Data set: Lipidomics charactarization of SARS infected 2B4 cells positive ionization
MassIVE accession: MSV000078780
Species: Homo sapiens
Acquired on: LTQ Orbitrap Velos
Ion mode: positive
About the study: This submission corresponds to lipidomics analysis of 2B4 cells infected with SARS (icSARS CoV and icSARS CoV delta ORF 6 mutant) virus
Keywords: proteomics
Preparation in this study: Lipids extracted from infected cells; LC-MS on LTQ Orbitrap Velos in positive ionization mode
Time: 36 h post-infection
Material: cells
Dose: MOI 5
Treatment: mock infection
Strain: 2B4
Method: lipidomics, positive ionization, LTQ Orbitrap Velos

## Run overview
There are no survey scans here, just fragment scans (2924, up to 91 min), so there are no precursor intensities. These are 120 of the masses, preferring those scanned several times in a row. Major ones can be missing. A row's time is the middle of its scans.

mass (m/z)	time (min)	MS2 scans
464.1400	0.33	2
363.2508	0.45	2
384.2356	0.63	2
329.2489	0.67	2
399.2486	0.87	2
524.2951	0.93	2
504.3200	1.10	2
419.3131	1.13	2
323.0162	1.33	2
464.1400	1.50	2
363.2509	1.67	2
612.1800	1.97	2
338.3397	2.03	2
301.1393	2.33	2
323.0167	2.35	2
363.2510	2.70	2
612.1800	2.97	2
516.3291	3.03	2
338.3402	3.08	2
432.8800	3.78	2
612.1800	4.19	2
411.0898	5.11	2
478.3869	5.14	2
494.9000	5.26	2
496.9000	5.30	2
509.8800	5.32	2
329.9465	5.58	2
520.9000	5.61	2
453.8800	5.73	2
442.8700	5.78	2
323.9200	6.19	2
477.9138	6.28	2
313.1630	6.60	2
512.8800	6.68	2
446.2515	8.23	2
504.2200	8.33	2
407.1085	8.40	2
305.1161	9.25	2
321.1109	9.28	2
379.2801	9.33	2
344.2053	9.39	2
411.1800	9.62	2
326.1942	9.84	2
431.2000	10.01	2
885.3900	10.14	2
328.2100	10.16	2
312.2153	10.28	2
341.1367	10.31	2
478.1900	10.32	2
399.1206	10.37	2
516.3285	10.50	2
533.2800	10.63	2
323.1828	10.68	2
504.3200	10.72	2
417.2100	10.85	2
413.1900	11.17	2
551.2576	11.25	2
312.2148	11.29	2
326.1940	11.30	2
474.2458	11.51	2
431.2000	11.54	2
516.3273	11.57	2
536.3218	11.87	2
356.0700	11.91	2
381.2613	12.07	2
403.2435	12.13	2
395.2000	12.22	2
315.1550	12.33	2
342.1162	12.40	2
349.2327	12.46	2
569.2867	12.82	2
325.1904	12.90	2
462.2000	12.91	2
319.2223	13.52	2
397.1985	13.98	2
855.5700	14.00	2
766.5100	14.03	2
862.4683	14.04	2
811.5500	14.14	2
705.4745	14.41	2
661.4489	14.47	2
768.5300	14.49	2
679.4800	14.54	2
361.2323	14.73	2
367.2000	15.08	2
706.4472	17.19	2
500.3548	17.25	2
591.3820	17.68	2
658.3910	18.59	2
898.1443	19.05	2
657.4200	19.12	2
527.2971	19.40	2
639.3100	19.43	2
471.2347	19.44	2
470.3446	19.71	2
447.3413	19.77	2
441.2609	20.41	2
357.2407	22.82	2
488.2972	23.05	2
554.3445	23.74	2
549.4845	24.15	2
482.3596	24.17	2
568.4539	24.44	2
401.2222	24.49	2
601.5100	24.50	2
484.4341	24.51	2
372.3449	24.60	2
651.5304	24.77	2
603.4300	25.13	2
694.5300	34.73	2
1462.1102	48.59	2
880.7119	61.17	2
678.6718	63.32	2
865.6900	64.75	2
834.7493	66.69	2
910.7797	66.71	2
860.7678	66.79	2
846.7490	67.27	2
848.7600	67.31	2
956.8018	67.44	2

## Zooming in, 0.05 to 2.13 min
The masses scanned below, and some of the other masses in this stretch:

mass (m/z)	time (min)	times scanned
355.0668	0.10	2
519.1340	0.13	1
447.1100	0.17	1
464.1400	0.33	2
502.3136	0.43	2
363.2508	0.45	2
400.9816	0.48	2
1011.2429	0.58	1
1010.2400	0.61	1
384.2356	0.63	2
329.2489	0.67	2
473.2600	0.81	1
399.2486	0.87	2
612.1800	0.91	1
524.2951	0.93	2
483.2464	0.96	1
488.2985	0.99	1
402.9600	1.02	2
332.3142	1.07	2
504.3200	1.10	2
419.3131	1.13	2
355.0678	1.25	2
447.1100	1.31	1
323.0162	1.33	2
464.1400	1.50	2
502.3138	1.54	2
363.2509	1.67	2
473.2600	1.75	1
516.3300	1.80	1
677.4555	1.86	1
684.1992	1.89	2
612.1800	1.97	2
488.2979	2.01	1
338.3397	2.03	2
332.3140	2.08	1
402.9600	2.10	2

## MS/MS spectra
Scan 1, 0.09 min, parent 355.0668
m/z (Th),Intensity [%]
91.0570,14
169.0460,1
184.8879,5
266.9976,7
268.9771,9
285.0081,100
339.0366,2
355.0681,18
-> Likely siloxane background ion. Estimated probability 0.95.

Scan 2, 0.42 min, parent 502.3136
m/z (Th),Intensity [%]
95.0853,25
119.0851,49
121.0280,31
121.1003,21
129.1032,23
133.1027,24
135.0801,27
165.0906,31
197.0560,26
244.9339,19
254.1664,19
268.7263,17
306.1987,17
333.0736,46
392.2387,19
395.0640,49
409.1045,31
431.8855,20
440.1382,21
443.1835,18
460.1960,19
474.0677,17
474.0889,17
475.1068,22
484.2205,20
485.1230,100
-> Ion formula probably C29H44NO6+. A better scan would help confirm this.

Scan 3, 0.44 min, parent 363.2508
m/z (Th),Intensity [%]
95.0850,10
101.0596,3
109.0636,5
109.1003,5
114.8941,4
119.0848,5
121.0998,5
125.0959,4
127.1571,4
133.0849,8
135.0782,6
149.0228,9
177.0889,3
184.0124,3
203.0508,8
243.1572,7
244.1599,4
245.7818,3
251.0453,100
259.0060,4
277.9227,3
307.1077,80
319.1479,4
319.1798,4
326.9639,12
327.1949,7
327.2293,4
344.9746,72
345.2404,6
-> Ion formula probably C22H35O4+. A better scan would help confirm this.

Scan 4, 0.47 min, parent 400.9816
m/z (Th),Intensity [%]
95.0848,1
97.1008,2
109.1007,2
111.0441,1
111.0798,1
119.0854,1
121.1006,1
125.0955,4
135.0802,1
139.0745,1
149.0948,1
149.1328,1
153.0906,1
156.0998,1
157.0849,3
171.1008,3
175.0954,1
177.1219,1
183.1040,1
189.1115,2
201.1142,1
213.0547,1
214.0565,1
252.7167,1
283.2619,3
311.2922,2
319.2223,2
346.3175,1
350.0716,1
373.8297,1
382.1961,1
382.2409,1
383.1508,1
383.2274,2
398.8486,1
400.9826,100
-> Small ions: 149.1328 C11H17+, 135.0802 C9H11O+, 121.1006 C9H13+, 119.0854 C9H11+, 111.0441 C6H7O2+, 109.1007 C8H13+, 97.1008 C7H13+, 95.0848 C7H11+.

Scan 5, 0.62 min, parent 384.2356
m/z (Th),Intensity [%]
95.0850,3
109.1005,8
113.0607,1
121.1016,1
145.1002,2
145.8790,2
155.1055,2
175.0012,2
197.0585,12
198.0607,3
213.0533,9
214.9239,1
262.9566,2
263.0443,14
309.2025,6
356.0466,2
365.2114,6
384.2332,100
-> Neutral losses: C2H5NO2 to 309.2025. Small ions: 145.1002 C11H13+, 121.1016 C9H13+, 109.1005 C8H13+, 95.0850 C7H11+.

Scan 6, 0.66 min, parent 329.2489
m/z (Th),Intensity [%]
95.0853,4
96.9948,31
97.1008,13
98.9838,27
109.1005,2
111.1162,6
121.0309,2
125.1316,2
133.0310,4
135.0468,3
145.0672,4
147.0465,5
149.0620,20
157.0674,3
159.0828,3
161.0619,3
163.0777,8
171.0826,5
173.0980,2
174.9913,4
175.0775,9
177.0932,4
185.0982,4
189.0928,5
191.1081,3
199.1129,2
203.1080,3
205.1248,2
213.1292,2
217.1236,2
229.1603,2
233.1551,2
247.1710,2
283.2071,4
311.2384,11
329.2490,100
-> Neutral losses: H2O to 311.2384, C2H6O to 283.2071. Small ions: 125.1316 C9H17+, 111.1162 C8H15+, 109.1005 C8H13+, 97.1008 C7H13+, 95.0853 C7H11+.

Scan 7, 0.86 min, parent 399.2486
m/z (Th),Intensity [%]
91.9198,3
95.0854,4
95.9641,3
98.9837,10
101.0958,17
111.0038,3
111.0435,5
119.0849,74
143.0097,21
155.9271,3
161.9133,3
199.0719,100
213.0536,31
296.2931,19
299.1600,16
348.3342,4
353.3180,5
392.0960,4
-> Tentatively Tri(butoxyethyl)phosphate, CCCCOCCOP(=O)(OCCOCCCC)OCCOCCCC (C18H39O7P, [M+H]+). Estimated probability 0.62. Likely class: Organic phosphoric acids and derivatives.
Possible structures for C18H39O7P [M+H]+ (probability):
Tri(butoxyethyl)phosphate, CCCCOCCOP(=O)(OCCOCCCC)OCCOCCCC 62%
tris[1-(2-methylpropoxy)ethyl] phosphate, CC(C)COC(C)OP(=O)(OC(C)OCC(C)C)OC(C)OCC(C)C 5%
tris[2-(2-methylpropoxy)ethyl] phosphate, CC(C)COCCOP(=O)(OCCOCC(C)C)OCCOCC(C)C 3%
other 30%
Peak formulas, by exact mass:
299.1600 C12H28O6P+
199.0719 C6H16O5P+
143.0097 C2H8O5P+
119.0849 C9H11+
111.0435 C6H7O2+
101.0958 C6H13O+
98.9837 H4O4P+
95.0854 C7H11+

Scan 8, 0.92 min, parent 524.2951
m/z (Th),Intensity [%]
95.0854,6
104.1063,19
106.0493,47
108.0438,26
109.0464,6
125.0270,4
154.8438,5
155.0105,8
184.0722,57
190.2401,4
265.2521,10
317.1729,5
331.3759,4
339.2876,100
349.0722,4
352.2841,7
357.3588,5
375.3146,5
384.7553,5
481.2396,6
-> A weak lead: LPS 18:1, C24H46NO9P, [M+H]+. A better scan would help confirm this. Estimated probability 0.66.
Peak formulas, by exact mass:
352.2841 C21H38NO3+
339.2876 C21H39O3+
265.2521 C18H33O+
184.0722 C5H15NO4P+
155.0105 C3H8O5P+
108.0438 C6H6NO+
106.0493 C3H8NO3+
104.1063 C5H14NO+
95.0854 C7H11+

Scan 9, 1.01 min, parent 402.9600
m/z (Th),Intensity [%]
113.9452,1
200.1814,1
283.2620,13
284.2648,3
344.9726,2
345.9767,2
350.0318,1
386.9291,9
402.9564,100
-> Likely inorganic or metal-containing ion. A better scan would help confirm this. Estimated probability 0.78.

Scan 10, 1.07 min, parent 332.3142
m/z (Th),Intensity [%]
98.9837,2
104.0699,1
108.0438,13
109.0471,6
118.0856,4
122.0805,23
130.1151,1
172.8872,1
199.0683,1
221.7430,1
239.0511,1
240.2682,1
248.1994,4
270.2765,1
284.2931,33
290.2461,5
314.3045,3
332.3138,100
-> Tentative formulas, best first: C19H42NO3+ 0.86. Under C19H42NO3+: assigned product ions: 314.3045 C19H40NO2+, 284.2931 C18H38NO+, 270.2765 C17H36NO+, 122.0805 C4H12NO3+, 118.0856 C5H12NO2+.

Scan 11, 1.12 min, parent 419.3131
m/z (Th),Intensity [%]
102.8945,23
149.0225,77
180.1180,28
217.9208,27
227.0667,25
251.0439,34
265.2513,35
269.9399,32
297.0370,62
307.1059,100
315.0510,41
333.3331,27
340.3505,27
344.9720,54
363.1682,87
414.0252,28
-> Ion formula probably C26H43O4+.

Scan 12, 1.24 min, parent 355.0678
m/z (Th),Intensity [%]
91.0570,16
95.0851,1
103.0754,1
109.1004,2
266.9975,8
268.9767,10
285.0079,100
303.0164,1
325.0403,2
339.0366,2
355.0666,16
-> Likely siloxane background ion. Estimated probability 0.95.

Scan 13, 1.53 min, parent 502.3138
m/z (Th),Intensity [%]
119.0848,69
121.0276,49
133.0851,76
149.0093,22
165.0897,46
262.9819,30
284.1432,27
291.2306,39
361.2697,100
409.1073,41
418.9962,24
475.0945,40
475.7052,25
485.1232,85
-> Ion formula probably C29H44NO6+. A better scan would help confirm this. Estimated probability 0.69.
Peak formulas, by exact mass:
361.2697 C23H37O3+
291.2306 C19H31O2+
165.0897 C10H13O2+
121.0276 C7H5O2+
119.0848 C9H11+

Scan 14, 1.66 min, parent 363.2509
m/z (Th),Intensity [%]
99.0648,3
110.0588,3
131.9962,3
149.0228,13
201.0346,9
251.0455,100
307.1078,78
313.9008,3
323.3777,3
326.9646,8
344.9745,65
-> Ion formula probably C22H35O4+. Much of the strong signal is not assigned to this ion.

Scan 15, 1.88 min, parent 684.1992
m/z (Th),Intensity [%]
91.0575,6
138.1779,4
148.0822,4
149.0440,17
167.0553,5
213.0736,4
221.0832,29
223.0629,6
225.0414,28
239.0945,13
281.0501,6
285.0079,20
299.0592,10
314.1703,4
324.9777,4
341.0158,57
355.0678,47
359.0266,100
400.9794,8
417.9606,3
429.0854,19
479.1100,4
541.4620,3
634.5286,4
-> Likely siloxane background ion. Estimated probability 0.95.

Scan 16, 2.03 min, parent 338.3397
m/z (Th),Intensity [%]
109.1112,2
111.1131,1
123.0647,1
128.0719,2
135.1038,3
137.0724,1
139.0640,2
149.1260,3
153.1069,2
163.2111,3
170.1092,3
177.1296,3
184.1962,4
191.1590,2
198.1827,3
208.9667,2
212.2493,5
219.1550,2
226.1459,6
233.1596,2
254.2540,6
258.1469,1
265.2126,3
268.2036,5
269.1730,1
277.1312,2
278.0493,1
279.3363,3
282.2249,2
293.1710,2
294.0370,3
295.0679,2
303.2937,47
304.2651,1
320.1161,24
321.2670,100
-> Composition C22H44NO+; not identified further. A better scan would help confirm this. Much of the strong signal is not assigned to this ion.

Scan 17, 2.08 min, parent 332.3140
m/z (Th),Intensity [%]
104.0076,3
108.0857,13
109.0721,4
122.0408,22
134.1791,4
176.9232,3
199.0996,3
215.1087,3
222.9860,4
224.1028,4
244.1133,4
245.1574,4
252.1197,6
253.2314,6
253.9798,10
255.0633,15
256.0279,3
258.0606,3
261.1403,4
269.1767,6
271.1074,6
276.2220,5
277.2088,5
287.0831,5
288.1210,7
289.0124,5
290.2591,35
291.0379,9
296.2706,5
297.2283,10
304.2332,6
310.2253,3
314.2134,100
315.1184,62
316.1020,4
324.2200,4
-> Ion formula probably C19H42NO3+. Much of the strong signal is not assigned to this ion.

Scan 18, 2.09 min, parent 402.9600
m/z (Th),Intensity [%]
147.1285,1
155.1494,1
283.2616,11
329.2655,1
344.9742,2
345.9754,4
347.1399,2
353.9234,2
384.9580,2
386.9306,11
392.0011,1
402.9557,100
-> Likely inorganic or metal-containing ion. Estimated probability 0.80.

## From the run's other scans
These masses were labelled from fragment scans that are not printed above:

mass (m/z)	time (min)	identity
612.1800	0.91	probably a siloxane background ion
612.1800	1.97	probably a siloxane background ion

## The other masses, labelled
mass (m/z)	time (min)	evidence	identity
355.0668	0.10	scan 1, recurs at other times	probably a siloxane background ion (perhaps background, or a peak's tail)
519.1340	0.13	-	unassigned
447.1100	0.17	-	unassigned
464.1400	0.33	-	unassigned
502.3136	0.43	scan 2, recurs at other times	tentatively C29H44NO6+ (perhaps background, or a peak's tail)
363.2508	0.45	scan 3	tentatively C22H35O4+
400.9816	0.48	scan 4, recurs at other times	unassigned (perhaps background, or a peak's tail)
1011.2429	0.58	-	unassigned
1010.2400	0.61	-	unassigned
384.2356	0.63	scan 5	unassigned
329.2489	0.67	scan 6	unassigned
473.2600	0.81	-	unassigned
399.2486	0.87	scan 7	tentatively Tri(butoxyethyl)phosphate, C18H39O7P [M+H]+, usually a lab contaminant
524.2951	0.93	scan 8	tentatively LPS 18:1, C24H46NO9P [M+H]+
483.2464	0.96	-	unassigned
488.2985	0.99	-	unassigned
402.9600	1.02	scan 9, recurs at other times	probably an inorganic or metal-containing ion (perhaps background, or a peak's tail)
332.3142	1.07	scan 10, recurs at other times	unassigned (perhaps background, or a peak's tail)
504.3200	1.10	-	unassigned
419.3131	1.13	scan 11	tentatively C26H43O4+
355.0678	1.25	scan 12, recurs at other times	probably a siloxane background ion (perhaps background, or a peak's tail)
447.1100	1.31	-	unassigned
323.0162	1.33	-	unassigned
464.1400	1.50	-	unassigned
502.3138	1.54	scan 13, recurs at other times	tentatively C29H44NO6+ (perhaps background, or a peak's tail)
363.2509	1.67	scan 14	tentatively C22H35O4+ (the spectrum may be mixed)
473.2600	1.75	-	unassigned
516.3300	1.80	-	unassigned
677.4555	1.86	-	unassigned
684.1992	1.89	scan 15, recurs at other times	probably a siloxane background ion (perhaps background, or a peak's tail)
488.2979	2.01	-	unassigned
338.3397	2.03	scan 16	probably C22H44NO+ (the spectrum may be mixed)
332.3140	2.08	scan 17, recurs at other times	tentatively C19H42NO3+ (the spectrum may be mixed) (perhaps background, or a peak's tail)
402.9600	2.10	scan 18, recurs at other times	probably an inorganic or metal-containing ion (perhaps background, or a peak's tail)